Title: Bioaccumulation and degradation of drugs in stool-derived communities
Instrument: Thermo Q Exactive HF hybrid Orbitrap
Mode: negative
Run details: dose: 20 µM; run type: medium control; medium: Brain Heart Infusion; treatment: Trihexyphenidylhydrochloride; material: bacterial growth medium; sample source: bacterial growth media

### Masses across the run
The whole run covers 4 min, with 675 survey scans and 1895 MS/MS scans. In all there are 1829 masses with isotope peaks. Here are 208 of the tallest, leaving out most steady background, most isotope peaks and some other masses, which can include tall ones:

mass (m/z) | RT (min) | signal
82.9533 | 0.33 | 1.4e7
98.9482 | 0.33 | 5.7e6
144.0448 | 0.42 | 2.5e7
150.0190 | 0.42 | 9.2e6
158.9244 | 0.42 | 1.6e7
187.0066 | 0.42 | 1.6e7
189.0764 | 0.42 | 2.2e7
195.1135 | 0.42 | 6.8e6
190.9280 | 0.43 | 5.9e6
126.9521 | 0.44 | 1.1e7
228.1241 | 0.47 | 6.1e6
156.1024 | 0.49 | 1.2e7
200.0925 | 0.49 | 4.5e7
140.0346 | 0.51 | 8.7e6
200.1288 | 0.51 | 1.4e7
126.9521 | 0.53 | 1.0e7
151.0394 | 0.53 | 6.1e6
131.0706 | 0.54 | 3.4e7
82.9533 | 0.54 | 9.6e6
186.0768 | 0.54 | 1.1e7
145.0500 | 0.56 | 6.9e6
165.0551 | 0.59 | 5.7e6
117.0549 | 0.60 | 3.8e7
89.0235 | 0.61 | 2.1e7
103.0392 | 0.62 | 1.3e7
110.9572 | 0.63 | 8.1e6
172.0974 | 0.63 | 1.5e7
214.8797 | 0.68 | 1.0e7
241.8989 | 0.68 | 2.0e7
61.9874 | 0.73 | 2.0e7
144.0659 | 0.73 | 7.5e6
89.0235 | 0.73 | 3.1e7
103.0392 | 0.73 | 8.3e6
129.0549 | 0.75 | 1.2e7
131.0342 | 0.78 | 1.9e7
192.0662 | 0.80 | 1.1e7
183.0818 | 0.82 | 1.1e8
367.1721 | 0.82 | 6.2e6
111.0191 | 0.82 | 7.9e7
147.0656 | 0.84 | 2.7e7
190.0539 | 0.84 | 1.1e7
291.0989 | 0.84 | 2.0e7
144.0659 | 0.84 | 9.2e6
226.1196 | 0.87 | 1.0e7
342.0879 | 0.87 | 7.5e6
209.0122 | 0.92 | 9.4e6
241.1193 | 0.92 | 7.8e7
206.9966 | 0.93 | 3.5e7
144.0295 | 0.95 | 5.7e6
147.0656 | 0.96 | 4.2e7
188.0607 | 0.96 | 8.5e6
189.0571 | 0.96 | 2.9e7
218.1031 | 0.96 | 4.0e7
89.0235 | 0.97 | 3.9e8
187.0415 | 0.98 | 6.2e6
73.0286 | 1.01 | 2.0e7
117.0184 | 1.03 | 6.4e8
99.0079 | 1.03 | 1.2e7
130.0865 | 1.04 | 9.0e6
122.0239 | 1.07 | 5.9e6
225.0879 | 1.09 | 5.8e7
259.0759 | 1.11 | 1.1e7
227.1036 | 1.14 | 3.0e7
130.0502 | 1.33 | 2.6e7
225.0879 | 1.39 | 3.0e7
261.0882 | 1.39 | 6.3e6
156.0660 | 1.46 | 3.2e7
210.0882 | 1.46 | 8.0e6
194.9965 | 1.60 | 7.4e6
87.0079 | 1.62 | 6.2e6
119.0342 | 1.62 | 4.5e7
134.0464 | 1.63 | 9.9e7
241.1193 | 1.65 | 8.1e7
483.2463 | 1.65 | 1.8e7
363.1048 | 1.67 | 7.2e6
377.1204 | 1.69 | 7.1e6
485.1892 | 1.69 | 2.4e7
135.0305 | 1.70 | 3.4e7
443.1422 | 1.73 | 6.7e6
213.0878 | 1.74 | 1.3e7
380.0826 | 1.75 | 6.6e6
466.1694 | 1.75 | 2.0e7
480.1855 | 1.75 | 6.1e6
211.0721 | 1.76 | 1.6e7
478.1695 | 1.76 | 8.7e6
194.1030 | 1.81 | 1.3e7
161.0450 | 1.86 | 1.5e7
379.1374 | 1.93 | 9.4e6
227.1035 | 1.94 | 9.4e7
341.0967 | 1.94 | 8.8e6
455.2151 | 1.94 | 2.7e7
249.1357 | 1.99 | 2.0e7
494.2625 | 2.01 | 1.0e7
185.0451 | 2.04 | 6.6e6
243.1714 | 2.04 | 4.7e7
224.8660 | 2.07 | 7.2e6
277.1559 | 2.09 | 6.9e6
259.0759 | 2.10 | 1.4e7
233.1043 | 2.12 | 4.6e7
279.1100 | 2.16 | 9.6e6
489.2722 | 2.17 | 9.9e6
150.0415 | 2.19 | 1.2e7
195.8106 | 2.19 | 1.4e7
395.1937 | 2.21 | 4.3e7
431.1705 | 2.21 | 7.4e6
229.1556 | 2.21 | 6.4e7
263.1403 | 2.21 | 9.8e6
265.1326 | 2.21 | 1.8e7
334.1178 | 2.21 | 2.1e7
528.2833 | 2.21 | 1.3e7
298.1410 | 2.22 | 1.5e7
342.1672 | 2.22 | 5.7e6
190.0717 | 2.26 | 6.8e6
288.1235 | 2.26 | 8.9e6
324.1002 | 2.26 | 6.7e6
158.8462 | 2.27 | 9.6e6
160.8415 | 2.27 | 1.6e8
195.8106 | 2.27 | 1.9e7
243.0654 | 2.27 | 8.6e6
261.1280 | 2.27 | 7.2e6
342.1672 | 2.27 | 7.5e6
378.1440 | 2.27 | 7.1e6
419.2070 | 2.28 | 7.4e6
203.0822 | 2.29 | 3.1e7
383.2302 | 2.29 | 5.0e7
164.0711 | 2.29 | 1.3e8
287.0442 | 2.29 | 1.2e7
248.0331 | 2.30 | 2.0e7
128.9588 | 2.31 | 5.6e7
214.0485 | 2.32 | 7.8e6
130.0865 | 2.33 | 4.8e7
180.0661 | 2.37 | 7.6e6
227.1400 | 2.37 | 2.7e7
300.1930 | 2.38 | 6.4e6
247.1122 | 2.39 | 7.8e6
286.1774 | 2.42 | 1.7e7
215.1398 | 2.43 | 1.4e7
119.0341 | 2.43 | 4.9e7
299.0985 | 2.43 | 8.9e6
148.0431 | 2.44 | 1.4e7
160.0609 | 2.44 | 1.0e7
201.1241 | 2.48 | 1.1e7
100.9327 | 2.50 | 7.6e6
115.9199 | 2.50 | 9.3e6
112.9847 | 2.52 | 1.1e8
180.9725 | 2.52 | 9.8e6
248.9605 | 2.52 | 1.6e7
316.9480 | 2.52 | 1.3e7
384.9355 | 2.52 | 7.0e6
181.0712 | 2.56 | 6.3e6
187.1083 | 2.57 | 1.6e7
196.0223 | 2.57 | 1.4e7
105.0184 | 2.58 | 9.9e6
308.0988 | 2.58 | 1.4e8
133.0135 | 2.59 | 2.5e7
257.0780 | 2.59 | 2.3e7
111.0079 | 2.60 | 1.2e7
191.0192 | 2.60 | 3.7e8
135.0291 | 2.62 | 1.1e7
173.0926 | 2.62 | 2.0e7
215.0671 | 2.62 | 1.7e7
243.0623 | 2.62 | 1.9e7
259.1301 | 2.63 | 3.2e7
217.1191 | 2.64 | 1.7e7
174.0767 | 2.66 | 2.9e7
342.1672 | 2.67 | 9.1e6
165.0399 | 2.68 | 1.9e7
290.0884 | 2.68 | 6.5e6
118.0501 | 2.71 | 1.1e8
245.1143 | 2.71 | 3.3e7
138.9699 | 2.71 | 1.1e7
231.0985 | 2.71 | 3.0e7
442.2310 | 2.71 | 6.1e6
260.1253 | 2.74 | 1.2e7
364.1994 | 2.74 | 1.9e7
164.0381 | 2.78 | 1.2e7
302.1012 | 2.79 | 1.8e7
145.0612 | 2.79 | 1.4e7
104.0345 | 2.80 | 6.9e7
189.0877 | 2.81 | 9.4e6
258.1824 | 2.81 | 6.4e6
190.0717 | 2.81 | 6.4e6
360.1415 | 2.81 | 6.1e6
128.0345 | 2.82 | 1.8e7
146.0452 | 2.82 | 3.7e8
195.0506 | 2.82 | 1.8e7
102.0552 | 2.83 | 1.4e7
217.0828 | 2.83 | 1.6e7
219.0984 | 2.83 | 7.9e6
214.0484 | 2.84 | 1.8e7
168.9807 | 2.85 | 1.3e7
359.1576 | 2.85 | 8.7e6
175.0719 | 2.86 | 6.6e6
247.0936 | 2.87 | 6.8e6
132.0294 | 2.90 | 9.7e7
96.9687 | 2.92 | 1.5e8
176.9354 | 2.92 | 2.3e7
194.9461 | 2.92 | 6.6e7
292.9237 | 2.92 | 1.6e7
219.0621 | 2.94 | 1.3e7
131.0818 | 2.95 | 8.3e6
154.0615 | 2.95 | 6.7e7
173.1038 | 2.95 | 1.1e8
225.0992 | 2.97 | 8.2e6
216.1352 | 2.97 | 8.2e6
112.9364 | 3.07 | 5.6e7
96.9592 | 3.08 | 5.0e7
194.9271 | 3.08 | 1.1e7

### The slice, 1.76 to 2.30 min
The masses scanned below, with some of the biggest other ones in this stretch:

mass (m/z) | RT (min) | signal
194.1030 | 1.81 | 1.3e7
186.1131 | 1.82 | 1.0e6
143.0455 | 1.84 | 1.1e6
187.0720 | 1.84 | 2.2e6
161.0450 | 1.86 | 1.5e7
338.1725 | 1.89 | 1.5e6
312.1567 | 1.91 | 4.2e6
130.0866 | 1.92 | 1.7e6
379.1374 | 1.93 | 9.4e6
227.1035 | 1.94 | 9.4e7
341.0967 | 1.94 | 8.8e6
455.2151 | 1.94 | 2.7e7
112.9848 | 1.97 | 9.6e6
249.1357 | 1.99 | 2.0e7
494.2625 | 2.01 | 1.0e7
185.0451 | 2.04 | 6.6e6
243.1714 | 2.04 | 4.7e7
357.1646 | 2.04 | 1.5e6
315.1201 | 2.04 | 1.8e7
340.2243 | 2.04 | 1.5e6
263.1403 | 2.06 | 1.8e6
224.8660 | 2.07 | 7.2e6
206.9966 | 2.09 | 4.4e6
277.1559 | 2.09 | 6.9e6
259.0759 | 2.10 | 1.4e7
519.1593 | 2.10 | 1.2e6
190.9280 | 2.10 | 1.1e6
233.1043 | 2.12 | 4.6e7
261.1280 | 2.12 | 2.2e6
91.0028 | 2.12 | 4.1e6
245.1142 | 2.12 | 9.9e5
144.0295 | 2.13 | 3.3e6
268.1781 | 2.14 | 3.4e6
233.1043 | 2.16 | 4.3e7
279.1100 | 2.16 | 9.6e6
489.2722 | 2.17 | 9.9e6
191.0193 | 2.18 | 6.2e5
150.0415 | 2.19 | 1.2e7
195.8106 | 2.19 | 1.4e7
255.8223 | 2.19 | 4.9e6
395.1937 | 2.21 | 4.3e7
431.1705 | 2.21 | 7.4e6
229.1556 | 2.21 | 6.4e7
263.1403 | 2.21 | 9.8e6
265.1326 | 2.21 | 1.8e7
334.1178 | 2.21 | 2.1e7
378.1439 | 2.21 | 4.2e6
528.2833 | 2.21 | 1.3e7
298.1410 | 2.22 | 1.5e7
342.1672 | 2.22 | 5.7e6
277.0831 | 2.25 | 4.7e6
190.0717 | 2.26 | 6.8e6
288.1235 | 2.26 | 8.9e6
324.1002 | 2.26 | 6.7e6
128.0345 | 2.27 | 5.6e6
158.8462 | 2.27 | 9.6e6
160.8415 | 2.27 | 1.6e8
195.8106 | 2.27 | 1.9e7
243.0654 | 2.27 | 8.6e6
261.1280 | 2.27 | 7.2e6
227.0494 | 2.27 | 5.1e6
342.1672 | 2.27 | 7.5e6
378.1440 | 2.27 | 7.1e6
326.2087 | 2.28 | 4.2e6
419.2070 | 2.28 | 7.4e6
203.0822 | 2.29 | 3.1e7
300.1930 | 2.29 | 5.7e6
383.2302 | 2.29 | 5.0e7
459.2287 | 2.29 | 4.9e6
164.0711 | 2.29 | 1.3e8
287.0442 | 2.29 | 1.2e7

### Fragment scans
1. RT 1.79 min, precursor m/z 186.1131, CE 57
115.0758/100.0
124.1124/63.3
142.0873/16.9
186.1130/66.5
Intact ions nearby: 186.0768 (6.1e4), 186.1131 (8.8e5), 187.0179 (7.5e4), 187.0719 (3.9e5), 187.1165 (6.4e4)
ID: Assigned ions: 142.0873 C7H12NO2-, 124.1124 C8H14N-, 115.0758 C6H11O2-. Ion C9H16NO3-, likely [M-H]- of C9H17NO3; structure open. Confidence 0.99. Class: Carboxylic acids and derivatives.
Ranked candidates for C9H17NO3 [M-H]-:
- 50% 4-methyl-2-(2-oxopropylamino)pentanoic acid, CC(=O)CNC(CC(C)C)C(=O)O
- 5% 3-methyl-2-(2-oxopropylamino)pentanoic acid, CCC(C)C(NCC(C)=O)C(=O)O
- 45% not listed

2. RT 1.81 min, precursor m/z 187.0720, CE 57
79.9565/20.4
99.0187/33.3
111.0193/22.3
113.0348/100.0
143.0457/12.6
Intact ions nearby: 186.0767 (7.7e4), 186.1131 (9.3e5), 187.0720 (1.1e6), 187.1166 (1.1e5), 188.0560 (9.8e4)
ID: Assigned ions: 143.0457 C5H7N2O3-, 113.0348 C4H5N2O2-, 111.0193 C4H3N2O2-, 99.0187 C3H3N2O2-. Composition C7H11N2O4-; not identified further. Confidence 1.00.

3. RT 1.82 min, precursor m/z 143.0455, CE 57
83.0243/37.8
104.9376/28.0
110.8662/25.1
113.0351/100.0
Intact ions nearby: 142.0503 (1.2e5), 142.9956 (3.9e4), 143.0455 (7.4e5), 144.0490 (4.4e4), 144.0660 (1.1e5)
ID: Comes out with scan 2, whose fragments include this mass, so it may be a piece formed before the scan. From this scan alone: Peaks explained: 113.0351 C4H5N2O2-, 83.0243 C3H3N2O-. Composition C5H7N2O3-; not identified further. Confidence 0.94.

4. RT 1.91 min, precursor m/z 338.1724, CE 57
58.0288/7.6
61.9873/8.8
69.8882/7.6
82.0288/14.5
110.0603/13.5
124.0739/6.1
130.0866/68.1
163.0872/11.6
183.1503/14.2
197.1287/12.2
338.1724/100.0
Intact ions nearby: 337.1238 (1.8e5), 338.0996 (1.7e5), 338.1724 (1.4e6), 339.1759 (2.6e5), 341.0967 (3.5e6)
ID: Peaks explained: 197.1287 C10H17N2O2-, 183.1503 C10H19N2O-, 163.0872 C9H11N2O-, 130.0866 C6H12NO2-, 110.0603 C6H8NO-, 82.0288 C4H4NO-. Composition C16H24N3O5-; not identified further. Confidence 0.94.

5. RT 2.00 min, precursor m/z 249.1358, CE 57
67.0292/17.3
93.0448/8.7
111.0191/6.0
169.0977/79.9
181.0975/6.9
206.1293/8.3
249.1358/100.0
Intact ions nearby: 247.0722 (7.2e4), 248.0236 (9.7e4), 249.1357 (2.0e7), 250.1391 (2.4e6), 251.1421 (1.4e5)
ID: Fragment formulas: 206.1293 C11H16N3O-, 169.0977 C8H13N2O2-, 93.0448 C5H5N2-, 67.0292 C3H3N2-. Composition C12H17N4O2-; not identified further. Confidence 1.00.

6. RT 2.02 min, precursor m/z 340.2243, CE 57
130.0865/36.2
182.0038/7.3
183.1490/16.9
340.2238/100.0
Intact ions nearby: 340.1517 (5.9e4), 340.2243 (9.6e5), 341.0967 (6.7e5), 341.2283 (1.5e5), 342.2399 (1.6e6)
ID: Assigned product ions: 183.1490 C10H19N2O-, 130.0865 C6H12NO2-. [M-H]- of C17H31N3O4; a weak lead is diprotin A, CCC(C)C(N)C(=O)N1CCCC1C(=O)NC(C(=O)O)C(C)CC or something close to it. Confidence 0.54.
Ranked candidates for C17H31N3O4 [M-H]-:
- 40% diprotin A, CCC(C)C(N)C(=O)N1CCCC1C(=O)NC(C(=O)O)C(C)CC
- 60% not listed

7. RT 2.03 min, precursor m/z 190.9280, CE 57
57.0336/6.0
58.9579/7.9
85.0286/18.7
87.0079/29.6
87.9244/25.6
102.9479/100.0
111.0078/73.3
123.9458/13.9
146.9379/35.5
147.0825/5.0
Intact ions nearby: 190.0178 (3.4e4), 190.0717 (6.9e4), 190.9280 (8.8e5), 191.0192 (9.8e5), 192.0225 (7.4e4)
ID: Reads as inorganic or metal-containing ion. Confidence 0.80. The spectrum may be mixed.

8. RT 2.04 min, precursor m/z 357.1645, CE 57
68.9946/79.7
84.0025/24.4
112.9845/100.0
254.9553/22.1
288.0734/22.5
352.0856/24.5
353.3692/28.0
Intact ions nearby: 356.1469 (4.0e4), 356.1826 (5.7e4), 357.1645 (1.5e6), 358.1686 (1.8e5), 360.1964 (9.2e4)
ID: Composition C14H24F3N2O5-; not identified further. Another ion of the same compound would help confirm this. Confidence 0.98.

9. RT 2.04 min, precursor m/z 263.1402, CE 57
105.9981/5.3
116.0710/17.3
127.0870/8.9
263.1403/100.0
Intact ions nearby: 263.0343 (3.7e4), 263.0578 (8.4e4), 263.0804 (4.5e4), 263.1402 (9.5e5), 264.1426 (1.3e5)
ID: [M-H]- of C14H20N2O3; probably Phenylalanylvaline, CC(C)C(NC(=O)C(N)Cc1ccccc1)C(=O)O or a near isomer. A better scan would help confirm this. Confidence 0.72.

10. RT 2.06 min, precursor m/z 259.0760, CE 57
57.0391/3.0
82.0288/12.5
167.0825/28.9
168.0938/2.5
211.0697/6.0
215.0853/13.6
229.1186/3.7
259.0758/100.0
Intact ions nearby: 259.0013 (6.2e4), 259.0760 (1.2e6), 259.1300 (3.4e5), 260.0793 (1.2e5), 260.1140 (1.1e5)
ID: Mass differences fit CO2 to 215.0853, CH4S to 211.0697. Assigned product ions: 215.0853 C9H15N2O2S-, 167.0825 C8H11N2O2-. [M-H]- of C10H16N2O4S; probably PyroGlu-Met, CSCCC(NC(=O)C1CCC(=O)N1)C(=O)O or a near isomer. Confidence 0.71.

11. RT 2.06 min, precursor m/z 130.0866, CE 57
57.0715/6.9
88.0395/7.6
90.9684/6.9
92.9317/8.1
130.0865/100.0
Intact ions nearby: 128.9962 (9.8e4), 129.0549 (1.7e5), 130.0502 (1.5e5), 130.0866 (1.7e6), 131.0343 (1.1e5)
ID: Mass differences fit C3H6 to 88.0395. Assigned product ions: 88.0395 C3H6NO2-, 57.0715 C4H9-. Ion formula probably C6H12NO2-.

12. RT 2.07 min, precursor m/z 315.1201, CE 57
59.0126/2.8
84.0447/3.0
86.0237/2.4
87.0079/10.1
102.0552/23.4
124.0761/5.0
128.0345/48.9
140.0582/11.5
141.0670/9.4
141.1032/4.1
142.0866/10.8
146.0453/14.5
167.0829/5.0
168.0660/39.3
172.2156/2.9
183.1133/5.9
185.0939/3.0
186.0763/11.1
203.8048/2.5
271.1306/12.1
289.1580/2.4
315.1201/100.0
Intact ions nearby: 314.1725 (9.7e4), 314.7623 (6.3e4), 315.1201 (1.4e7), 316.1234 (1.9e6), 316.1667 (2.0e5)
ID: Composition C13H19N2O7-; not identified further. Confidence 1.00.

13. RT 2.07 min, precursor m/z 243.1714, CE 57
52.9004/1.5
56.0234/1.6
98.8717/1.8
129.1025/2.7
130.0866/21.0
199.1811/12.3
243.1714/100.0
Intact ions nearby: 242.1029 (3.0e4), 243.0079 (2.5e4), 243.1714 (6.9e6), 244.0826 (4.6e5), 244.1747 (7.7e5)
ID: Mass differences fit CO2 to 199.1811. Assigned product ions: 199.1811 C11H23N2O-, 130.0866 C6H12NO2-, 129.1025 C6H13N2O-. Ion C12H23N2O3-, likely [M-H]- of C12H24N2O3; structure open. Confidence 0.98. Class: Carboxylic acids and derivatives.

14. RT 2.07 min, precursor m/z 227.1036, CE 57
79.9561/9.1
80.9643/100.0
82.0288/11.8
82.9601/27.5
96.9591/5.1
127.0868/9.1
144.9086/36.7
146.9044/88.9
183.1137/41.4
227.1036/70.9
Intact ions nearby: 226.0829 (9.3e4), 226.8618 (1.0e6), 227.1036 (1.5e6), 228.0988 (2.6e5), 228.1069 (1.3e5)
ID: Mass differences fit CO2 to 183.1137. Assigned product ions: 183.1137 C9H15N2O2-, 127.0868 C6H11N2O-, 82.0288 C4H4NO-. Composition C10H15N2O4-; not identified further. Much of the strong signal is not assigned to this ion.

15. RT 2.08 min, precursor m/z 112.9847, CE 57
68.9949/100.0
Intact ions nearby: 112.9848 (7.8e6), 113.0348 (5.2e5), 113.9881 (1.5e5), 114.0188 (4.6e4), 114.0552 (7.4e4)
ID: Mass differences fit CO2 to 68.9949. Tentatively Trifluoroacetic acid, O=C(O)C(F)(F)F (C2HF3O2, [M-H]-). Confidence 0.60.
Ranked candidates for C2HF3O2 [M-H]-:
- 60% Trifluoroacetic acid, O=C(O)C(F)(F)F
- 40% not listed

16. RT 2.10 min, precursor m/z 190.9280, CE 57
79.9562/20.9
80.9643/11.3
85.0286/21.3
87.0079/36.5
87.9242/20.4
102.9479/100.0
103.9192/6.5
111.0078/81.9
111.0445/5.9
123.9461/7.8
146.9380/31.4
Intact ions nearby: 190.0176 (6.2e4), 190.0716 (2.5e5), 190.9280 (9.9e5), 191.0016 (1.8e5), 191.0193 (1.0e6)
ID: Reads as inorganic or metal-containing ion. Confidence 0.80. The spectrum may be mixed.

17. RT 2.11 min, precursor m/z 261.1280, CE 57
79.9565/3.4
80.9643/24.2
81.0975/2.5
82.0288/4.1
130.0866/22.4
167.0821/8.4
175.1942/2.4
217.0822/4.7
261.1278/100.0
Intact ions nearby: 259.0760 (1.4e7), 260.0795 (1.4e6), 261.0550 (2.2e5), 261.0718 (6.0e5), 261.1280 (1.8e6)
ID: Fragment formulas: 167.0821 C8H11N2O2-, 130.0866 C6H12NO2-, 82.0288 C4H4NO-, 80.9643 HO3S-. Ion formula probably C11H21N2O3S-. Confidence 0.64.
Ranked candidates for C11H22N2O3S [M-H]-:
- 15% methionylisoleucine, CCC(C)C(NC(=O)C(N)CCSC)C(=O)O
- 7% Met-Leu, CSCCC(N)C(=O)NC(CC(C)C)C(=O)O
- 78% not listed

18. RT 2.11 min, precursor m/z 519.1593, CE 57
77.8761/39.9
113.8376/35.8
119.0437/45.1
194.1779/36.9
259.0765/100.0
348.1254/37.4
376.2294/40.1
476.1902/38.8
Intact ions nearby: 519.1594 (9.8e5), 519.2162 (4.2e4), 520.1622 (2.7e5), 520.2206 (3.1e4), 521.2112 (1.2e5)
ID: Appears at about the same time as scan 10, and together they fit one molecule, C10H16N2O4S, as [M-H]- there and [2M-H]- here. So this ion is probably C20H31N4O8S2-.

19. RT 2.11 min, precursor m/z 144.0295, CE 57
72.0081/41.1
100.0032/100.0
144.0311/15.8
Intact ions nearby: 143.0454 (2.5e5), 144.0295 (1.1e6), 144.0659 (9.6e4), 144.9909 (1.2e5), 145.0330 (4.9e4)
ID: Fragment formulas: 100.0032 C3H2NO3-, 72.0081 C2H2NO2-. Ion C5H6NO4-, likely [M-H]- of C5H7NO4; structure open. Confidence 0.97.

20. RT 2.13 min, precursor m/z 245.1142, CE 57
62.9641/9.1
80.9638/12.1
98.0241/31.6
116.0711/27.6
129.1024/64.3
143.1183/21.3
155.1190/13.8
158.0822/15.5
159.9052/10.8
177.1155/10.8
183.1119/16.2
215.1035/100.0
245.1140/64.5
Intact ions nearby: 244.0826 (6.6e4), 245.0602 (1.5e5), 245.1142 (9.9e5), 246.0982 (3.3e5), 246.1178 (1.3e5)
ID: Peaks explained: 215.1035 C9H15N2O4-, 129.1024 C6H13N2O-, 116.0711 C5H10NO2-, 98.0241 C4H4NO2-. Ion C10H17N2O5-, likely [M-H]- of C10H18N2O5; structure open. Confidence 0.97.
Ranked candidates for C10H18N2O5 [M-H]-:
- 17% CC(=O)NC(CO)C(=O)NC(C(=O)O)C(C)C (in silico)
- 83% not listed

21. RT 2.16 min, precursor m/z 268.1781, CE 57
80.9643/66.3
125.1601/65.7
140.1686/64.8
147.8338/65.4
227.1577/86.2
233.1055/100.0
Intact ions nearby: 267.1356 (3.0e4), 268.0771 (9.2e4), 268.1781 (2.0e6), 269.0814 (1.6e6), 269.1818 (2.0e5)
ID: Ion formula probably C12H22N5O2-. A better scan would help confirm this. Much of the strong signal is not assigned to this ion.

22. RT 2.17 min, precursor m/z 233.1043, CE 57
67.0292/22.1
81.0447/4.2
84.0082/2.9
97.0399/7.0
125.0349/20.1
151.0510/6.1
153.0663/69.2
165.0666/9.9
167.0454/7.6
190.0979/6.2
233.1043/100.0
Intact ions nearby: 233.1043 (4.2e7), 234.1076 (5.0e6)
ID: Fragments: 153.0663 C7H9N2O2-, 67.0292 C3H3N2-. Formula C11H14N4O2, ion [M-H]-. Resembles Cyclo(his-pro) (O=C1NC(Cc2cnc[nH]2)C(=O)N2CCCC12) but not peak for peak; possibly an isomer.

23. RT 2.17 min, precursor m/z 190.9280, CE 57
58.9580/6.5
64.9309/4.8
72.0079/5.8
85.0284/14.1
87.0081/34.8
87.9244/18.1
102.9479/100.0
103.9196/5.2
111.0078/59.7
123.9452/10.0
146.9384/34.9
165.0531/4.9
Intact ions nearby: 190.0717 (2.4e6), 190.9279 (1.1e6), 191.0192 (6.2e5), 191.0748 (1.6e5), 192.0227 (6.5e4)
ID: Reads as inorganic or metal-containing ion. Confidence 0.80.

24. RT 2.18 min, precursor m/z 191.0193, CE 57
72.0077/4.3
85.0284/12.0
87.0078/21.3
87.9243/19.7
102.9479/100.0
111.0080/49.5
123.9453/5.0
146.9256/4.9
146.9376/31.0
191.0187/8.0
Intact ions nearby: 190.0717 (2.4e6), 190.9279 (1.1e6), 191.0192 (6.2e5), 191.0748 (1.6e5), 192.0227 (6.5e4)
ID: Composition C6H7O7-; not identified further. Much of the strong signal is not assigned to this ion. The spectrum may be mixed.

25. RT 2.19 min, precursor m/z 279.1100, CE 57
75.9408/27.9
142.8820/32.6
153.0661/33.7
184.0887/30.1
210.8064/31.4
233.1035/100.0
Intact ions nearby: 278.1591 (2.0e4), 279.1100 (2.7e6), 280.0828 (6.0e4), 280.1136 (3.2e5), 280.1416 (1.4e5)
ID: Appears at about the same time as scan 22, and together they fit one molecule, C11H14N4O2, as [M-H]- there and [M+HCOO]- here. The ion is then C12H15N4O4-.

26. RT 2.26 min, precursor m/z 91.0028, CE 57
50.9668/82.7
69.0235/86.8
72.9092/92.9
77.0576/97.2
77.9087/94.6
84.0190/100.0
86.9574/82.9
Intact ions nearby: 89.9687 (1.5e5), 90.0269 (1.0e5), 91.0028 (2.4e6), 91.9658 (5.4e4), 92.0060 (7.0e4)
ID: Reads as inorganic or metal-containing ion. A better scan would help confirm this. Confidence 0.63.

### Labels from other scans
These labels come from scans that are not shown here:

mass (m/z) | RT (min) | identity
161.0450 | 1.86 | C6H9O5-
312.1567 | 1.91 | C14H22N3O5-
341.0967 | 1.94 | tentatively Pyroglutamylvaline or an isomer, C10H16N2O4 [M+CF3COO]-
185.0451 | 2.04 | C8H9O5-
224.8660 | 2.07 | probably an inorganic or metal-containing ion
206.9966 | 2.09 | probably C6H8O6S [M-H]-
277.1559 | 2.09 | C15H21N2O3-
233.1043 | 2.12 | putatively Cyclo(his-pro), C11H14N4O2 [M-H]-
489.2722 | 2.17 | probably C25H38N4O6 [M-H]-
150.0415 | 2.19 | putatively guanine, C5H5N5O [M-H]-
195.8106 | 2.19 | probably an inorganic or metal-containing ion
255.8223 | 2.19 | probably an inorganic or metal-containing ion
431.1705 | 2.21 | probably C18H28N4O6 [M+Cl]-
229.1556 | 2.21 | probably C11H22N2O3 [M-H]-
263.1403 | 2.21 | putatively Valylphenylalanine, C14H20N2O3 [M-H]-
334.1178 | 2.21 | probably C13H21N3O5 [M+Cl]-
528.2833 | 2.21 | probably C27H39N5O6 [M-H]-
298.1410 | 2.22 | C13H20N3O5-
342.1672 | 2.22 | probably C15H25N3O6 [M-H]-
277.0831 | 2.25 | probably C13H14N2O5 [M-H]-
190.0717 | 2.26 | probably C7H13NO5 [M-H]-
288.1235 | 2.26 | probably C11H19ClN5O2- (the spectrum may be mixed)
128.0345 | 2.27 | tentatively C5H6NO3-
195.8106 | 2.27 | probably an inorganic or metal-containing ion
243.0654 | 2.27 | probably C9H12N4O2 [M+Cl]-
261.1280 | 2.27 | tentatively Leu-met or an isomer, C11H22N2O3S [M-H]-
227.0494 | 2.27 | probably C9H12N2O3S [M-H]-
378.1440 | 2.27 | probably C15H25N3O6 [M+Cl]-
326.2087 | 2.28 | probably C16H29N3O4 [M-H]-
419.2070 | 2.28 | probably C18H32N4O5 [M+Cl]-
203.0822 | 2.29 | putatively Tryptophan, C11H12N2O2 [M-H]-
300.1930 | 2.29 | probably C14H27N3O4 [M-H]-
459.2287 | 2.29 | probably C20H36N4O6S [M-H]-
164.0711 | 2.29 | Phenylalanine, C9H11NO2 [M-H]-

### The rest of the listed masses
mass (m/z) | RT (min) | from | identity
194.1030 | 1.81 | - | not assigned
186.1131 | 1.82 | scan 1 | probably C9H17NO3 [M-H]-
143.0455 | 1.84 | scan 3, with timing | C5H7N2O3-, probably an in-source fragment of the molecule that gives 187.0720 (C7H11N2O4-)
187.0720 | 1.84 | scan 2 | C7H11N2O4-
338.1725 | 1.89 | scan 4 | C16H24N3O5-
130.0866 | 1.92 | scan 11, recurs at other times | tentatively C6H12NO2- (perhaps background, or a peak's tail)
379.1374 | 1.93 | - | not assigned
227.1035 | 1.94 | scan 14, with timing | probably [M-H]- of the molecule that gives 341.0967 (tentatively Pyroglutamylvaline or an isomer)
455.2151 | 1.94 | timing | probably [2M-H]- of the molecule that gives 341.0967 (tentatively Pyroglutamylvaline or an isomer)
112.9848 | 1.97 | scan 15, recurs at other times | tentatively Trifluoroacetic acid, C2HF3O2 [M-H]-, usually a lab contaminant (perhaps background, or a peak's tail)
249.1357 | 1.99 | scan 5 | C12H17N4O2-
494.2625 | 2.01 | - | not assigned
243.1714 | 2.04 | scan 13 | probably C12H24N2O3 [M-H]-
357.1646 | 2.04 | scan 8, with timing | probably [M+CF3COO]- of the molecule that gives 243.1714 (C12H24N2O3)
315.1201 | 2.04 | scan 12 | C13H19N2O7-
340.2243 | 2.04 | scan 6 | tentatively diprotin A or an isomer, C17H31N3O4 [M-H]-
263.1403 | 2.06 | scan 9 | likely Phenylalanylvaline or an isomer, C14H20N2O3 [M-H]-
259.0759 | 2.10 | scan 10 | likely PyroGlu-Met or an isomer, C10H16N2O4S [M-H]-
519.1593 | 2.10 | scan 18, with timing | probably [2M-H]- of the molecule that gives 259.0759 (likely PyroGlu-Met or an isomer)
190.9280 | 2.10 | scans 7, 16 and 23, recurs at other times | probably an inorganic or metal-containing ion (perhaps background, or a peak's tail)
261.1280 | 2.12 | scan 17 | tentatively C11H21N2O3S-
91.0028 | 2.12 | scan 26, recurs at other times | probably an inorganic or metal-containing ion (perhaps background, or a peak's tail)
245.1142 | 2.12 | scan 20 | probably C10H18N2O5 [M-H]-
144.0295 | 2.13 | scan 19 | probably C5H7NO4 [M-H]-
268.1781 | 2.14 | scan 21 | tentatively C12H22N5O2- (the spectrum may be mixed)
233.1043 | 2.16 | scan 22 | tentatively Cyclo(his-pro) or an isomer, C11H14N4O2 [M-H]-
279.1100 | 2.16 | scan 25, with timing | probably [M+HCOO]- of the molecule that gives 233.1043 (tentatively Cyclo(his-pro) or an isomer)
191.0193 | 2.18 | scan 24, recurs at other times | probably C6H7O7- (the spectrum may be mixed) (perhaps background, or a peak's tail)
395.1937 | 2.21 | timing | probably [M-H]- of the molecule that gives 431.1705 (C18H28N4O6)
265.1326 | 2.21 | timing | probably [M+Cl]- of the molecule that gives 229.1556 (C11H22N2O3)
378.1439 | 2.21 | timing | probably [M+Cl]- of the molecule that gives 342.1672 (C15H25N3O6)
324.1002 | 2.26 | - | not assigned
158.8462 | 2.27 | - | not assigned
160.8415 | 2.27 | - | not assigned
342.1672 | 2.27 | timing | probably [M-H]- of the molecule that gives 378.1440 (C15H25N3O6)
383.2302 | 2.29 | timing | probably [M-H]- of the molecule that gives 419.2070 (C18H32N4O5)
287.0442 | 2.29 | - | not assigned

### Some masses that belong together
- At 1.94 min, 3 masses probably come from one molecule, tentatively Pyroglutamylvaline or an isomer (C10H16N2O4): 341.0967 [M+CF3COO]-, 227.1035 [M-H]- and 455.2151 [2M-H]-.
- At 2.04 min, 2 masses probably come from one molecule, C12H24N2O3: 243.1714 [M-H]- and 357.1646 [M+CF3COO]-.
- At 2.10 min, 2 masses probably come from one molecule, likely PyroGlu-Met or an isomer (C10H16N2O4S): 259.0759 [M-H]- and 519.1593 [2M-H]-.
- At 2.16 min, 2 masses probably come from one molecule, tentatively Cyclo(his-pro) or an isomer (C11H14N4O2): 233.1043 [M-H]- and 279.1100 [M+HCOO]-.
- At 2.21 min, 2 masses probably come from one molecule, C18H28N4O6: 431.1705 [M+Cl]- and 395.1937 [M-H]-.
- At 2.21 min, 2 masses probably come from one molecule, C11H22N2O3: 229.1556 [M-H]- and 265.1326 [M+Cl]-.
- At 2.22 min, 2 masses probably come from one molecule, C15H25N3O6: 342.1672 [M-H]- and 378.1439 [M+Cl]-.
- At 2.27 min, 2 masses probably come from one molecule, C15H25N3O6: 378.1440 [M+Cl]- and 342.1672 [M-H]-.
- At 2.28 min, 2 masses probably come from one molecule, C18H32N4O5: 419.2070 [M+Cl]- and 383.2302 [M-H]-.